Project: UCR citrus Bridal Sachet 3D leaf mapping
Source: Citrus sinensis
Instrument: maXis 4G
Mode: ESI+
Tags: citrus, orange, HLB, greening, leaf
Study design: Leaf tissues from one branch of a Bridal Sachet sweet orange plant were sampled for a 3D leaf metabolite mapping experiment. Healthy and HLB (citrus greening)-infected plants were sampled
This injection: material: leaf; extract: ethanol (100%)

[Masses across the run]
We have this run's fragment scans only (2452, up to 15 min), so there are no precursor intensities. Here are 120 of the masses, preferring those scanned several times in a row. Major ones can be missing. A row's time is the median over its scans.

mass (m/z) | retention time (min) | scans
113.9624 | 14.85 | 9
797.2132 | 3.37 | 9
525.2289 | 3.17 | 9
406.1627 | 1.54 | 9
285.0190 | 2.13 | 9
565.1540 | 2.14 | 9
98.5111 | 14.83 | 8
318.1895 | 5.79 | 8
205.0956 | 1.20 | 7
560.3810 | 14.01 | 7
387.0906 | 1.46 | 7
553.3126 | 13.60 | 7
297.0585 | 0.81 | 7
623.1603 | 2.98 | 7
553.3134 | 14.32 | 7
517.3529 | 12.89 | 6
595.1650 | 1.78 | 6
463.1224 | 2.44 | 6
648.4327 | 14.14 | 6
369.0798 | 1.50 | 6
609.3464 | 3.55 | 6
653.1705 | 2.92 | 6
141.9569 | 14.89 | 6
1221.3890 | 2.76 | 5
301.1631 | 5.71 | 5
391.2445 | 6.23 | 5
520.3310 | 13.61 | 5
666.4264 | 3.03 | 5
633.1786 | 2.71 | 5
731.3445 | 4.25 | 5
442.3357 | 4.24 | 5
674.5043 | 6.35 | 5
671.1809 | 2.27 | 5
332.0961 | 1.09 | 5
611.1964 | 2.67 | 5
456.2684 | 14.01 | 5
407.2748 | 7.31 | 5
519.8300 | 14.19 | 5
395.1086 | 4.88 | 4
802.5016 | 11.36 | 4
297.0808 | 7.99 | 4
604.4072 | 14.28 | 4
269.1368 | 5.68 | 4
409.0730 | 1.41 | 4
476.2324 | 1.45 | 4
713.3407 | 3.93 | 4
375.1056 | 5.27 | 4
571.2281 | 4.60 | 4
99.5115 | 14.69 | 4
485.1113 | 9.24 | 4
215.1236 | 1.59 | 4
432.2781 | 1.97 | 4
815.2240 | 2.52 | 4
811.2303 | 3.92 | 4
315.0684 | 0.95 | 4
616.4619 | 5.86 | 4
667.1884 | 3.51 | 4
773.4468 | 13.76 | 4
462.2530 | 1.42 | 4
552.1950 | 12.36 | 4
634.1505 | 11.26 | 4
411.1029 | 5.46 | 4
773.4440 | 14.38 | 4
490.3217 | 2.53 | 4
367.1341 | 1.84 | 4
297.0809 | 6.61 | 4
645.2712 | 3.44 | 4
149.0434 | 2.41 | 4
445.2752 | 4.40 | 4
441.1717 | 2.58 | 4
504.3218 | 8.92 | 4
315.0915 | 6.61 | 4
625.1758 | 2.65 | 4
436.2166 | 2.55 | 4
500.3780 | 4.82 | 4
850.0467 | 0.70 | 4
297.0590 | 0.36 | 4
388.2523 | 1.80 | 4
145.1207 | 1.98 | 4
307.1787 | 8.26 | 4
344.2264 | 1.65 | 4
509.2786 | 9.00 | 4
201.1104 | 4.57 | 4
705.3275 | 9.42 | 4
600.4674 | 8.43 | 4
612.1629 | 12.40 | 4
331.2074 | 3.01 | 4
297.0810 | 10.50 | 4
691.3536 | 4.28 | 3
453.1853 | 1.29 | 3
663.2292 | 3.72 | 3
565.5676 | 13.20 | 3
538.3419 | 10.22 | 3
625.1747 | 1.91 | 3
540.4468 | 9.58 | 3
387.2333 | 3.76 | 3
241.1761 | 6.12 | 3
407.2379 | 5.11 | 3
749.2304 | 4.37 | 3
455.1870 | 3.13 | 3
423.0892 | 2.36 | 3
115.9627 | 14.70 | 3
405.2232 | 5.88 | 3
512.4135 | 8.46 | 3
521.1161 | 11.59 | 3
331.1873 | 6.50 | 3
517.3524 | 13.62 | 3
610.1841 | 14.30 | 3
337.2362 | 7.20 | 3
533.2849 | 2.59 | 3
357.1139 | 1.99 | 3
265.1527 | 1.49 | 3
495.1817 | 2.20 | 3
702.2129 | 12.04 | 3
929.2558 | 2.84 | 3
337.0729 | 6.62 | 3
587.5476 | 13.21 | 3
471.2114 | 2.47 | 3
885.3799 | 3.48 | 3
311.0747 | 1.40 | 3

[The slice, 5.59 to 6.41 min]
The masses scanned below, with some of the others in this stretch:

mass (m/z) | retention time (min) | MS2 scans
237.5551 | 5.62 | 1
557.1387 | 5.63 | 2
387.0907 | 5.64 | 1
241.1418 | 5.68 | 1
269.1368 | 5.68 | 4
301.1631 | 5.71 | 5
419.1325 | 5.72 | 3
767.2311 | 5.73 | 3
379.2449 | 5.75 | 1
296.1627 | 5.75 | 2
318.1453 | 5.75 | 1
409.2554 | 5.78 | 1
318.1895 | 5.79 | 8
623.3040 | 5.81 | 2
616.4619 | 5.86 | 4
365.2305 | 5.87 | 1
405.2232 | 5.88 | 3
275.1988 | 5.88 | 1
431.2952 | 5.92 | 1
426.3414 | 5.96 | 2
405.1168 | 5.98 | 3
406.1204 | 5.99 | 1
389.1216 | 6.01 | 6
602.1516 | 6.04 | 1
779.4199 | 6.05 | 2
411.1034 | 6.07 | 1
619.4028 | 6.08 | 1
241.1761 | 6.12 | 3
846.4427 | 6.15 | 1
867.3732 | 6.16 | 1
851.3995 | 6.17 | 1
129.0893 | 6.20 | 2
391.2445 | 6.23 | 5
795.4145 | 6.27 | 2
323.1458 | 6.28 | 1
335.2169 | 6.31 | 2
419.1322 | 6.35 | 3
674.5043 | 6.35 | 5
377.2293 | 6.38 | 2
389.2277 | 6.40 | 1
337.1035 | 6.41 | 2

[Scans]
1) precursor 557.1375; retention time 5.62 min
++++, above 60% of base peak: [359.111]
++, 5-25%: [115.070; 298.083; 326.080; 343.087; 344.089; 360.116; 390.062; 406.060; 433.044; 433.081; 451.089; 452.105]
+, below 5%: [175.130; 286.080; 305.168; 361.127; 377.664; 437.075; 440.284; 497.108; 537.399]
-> Best ion formula, uncertain: C26H30KO11+. A better scan would help confirm this. (p = 0.72)

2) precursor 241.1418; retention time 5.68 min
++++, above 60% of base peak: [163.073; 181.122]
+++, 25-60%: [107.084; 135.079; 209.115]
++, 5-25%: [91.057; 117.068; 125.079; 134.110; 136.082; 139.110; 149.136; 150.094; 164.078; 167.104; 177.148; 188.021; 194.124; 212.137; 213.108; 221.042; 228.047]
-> Precursor loses CH4O to 209.115. Ion formula C13H21O4+; adduct and structure open. A better scan would help confirm this. (p = 0.91)

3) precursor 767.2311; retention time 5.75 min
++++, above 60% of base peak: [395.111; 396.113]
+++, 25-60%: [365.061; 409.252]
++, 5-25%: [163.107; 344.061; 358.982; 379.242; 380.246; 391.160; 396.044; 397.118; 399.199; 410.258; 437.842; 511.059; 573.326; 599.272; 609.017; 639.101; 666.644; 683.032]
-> Best ion formula, uncertain: C40H40NaO14+. (p = 0.52)

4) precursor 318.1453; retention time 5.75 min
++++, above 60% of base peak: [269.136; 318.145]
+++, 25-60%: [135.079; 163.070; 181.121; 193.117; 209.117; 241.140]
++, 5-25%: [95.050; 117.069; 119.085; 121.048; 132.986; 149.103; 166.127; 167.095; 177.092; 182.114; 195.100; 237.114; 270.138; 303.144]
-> Best ion formula, uncertain: C19H21NNaO2+. Another ion of the same compound would help confirm this.

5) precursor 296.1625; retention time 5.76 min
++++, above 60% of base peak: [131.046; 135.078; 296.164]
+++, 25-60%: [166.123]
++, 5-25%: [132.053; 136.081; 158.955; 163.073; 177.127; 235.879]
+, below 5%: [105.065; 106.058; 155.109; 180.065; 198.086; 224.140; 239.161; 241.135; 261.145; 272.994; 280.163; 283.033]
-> Best ion formula, uncertain: C19H22NO2+. A better scan would help confirm this. Much of the strong signal is not assigned to this ion.

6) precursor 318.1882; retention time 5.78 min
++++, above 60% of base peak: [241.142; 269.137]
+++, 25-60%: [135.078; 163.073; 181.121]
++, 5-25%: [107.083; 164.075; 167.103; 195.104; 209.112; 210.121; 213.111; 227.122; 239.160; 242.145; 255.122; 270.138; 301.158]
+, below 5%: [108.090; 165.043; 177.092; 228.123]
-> C15H28NO6+; most likely C15H24O6 as [M+NH4]+. No structure assigned. A better scan would help confirm this. (p = 0.92)

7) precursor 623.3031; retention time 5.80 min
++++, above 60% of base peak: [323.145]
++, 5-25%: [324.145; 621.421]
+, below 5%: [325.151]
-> Appears at about the same time as scan 6, and together they fit one molecule, C15H24O6, as [M+NH4]+ there and [2M+Na]+ here. So this ion is probably C30H48NaO12+.

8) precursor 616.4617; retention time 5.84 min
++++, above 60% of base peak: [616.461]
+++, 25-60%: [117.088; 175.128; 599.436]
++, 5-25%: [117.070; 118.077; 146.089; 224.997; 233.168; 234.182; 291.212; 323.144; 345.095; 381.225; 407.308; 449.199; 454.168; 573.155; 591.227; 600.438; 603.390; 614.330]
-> Precursor loses NH3 to 599.436. Best ion formula, uncertain: C30H66NO11+. A better scan would help confirm this.

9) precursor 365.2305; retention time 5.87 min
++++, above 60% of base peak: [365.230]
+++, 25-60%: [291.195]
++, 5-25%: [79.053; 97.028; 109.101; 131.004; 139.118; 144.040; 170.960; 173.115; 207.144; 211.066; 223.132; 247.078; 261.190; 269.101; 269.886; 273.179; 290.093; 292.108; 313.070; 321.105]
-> Ion formula C21H33O5+; adduct and structure open. A better scan would help confirm this.

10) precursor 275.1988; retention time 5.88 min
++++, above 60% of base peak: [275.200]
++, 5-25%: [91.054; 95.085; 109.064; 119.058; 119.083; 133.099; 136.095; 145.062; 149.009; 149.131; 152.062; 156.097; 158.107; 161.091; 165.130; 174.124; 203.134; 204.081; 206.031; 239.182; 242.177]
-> Best ion formula, uncertain: C18H27O2+. A better scan would help confirm this.

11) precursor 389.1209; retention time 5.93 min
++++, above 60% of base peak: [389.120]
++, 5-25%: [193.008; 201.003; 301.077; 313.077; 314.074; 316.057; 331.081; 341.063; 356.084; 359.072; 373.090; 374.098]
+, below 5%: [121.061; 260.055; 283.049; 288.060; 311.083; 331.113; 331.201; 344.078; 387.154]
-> Peaks explained: 373.090 C19H17O8+, 359.072 C18H15O8+, 341.063 C18H13O7+, 331.081 C17H15O7+. [M+H]+ of C20H20O8; a weak lead is Artemetin, COc1ccc(-c2oc3cc(OC)c(OC)c(O)c3c(=O)c2OC)cc1OC or something close to it.

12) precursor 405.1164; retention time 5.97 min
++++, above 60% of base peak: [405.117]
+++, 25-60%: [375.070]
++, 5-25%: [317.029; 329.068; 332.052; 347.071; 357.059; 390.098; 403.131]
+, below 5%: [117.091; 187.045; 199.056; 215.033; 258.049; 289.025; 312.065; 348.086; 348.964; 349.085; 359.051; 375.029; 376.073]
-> Fragments: 375.070 C18H15O9+, 357.059 C18H13O8+, 317.029 C15H9O8+. C20H21O9+; most likely C20H20O9 as [M+H]+. No structure assigned. (p = 0.85)

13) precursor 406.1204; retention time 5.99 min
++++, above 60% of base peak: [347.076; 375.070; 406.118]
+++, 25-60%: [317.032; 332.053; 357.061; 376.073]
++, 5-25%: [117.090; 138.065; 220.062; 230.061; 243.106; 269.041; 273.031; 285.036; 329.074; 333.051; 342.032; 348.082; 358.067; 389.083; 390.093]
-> C20H21O9+; most likely C20H20O9 as [M+H]+. No structure assigned. The selected precursor is its M+1 isotope peak. (p = 0.81)

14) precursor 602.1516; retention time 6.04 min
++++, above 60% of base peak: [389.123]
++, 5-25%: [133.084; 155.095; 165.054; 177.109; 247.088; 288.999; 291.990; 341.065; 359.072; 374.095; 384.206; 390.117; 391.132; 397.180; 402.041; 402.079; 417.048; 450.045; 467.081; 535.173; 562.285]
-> Ranked ion formulas (unconfirmed): C20H34N3O14P2+, score 0.15. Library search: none.

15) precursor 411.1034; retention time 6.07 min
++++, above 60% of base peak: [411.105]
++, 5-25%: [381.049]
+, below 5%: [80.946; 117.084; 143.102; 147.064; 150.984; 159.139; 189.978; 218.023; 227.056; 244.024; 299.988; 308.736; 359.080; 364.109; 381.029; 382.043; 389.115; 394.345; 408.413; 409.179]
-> Ion formula C20H20NaO8+; adduct and structure open. A better scan would help confirm this.

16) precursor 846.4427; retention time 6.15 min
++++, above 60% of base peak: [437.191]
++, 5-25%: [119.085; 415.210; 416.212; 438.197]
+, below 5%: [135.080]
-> Best ion formula, uncertain: C48H64NO12+. Another ion of the same compound would help confirm this. (p = 0.77)

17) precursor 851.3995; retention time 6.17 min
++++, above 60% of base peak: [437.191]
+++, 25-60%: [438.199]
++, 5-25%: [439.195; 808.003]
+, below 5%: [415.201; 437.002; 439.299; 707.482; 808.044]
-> Best ion formula, uncertain: C48H60NaO12+. (p = 0.79)

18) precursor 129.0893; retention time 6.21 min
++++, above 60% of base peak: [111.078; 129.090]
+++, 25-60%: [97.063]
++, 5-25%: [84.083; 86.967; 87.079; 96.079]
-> Precursor loses H2O to 111.078, CH4O to 97.063, C2H2O to 87.079. No formula scored well. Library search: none.

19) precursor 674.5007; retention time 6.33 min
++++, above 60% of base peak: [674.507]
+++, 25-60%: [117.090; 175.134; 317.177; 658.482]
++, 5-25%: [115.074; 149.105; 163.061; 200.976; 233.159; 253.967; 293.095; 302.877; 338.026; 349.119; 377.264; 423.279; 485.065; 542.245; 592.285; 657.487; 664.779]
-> Best ion formula, uncertain: C33H72NO12+. Another ion of the same compound would help confirm this.

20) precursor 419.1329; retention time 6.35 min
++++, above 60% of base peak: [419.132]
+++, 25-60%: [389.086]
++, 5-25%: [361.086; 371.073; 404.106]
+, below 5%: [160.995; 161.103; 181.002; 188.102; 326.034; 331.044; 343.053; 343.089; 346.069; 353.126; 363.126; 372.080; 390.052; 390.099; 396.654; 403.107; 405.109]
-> Assigned product ions: 389.086 C19H17O9+, 371.073 C19H15O8+, 331.044 C16H11O8+. C21H23O9+; most likely C21H22O9 as [M+H]+. No structure assigned. (p = 0.82) Class: Flavonoids.

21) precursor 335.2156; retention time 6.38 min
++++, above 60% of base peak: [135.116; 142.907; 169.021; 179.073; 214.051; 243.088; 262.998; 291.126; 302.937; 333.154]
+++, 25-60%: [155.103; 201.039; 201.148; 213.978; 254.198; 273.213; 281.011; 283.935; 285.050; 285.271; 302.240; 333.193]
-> Best ion formula, uncertain: C18H32NaO4+. A better scan would help confirm this.

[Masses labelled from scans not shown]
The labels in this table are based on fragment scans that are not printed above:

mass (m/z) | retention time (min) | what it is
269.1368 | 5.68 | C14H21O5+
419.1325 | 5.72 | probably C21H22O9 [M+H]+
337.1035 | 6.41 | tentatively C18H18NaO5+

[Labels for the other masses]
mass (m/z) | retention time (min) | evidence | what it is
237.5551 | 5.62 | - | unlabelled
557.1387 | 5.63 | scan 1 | tentatively C26H30KO11+
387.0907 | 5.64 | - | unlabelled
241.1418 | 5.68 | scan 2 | probably C13H21O4+
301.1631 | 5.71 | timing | probably [M+H]+ of the molecule that gives 318.1895 (C15H24O6)
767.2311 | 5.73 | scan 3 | tentatively C40H40NaO14+
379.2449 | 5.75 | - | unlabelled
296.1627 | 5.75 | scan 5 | tentatively C19H22NO2+ (the spectrum may be mixed)
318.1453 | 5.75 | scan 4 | tentatively C19H21NNaO2+
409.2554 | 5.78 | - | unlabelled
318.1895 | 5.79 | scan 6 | probably C15H24O6 [M+NH4]+
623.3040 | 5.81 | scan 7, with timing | probably [2M+Na]+ of the molecule that gives 318.1895 (C15H24O6)
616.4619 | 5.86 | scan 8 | tentatively C30H66NO11+
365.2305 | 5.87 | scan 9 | probably C21H33O5+
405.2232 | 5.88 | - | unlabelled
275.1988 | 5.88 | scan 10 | tentatively C18H27O2+
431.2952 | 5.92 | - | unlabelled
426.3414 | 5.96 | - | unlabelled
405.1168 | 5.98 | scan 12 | probably C20H20O9 [M+H]+
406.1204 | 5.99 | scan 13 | perhaps an isotope peak of C20H21O9+
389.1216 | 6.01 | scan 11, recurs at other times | tentatively Artemetin or an isomer, C20H20O8 [M+H]+ (perhaps background, or a peak's tail)
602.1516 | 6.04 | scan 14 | unlabelled
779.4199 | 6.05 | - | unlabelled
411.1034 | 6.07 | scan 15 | probably C20H20NaO8+
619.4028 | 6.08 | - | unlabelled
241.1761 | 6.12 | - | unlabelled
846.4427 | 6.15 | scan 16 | tentatively C48H64NO12+
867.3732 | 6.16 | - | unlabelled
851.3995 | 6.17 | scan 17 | tentatively C48H60NaO12+
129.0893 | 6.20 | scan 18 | unlabelled
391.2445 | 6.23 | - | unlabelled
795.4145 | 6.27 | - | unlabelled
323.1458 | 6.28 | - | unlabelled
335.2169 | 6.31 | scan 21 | tentatively C18H32NaO4+
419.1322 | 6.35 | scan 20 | probably C21H22O9 [M+H]+
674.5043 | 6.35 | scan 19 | tentatively C33H72NO12+
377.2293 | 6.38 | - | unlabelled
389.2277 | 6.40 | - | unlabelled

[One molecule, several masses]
- At 5.79 min, 3 masses probably come from one molecule, C15H24O6: 318.1895 [M+NH4]+, 301.1631 [M+H]+ and 623.3040 [2M+Na]+.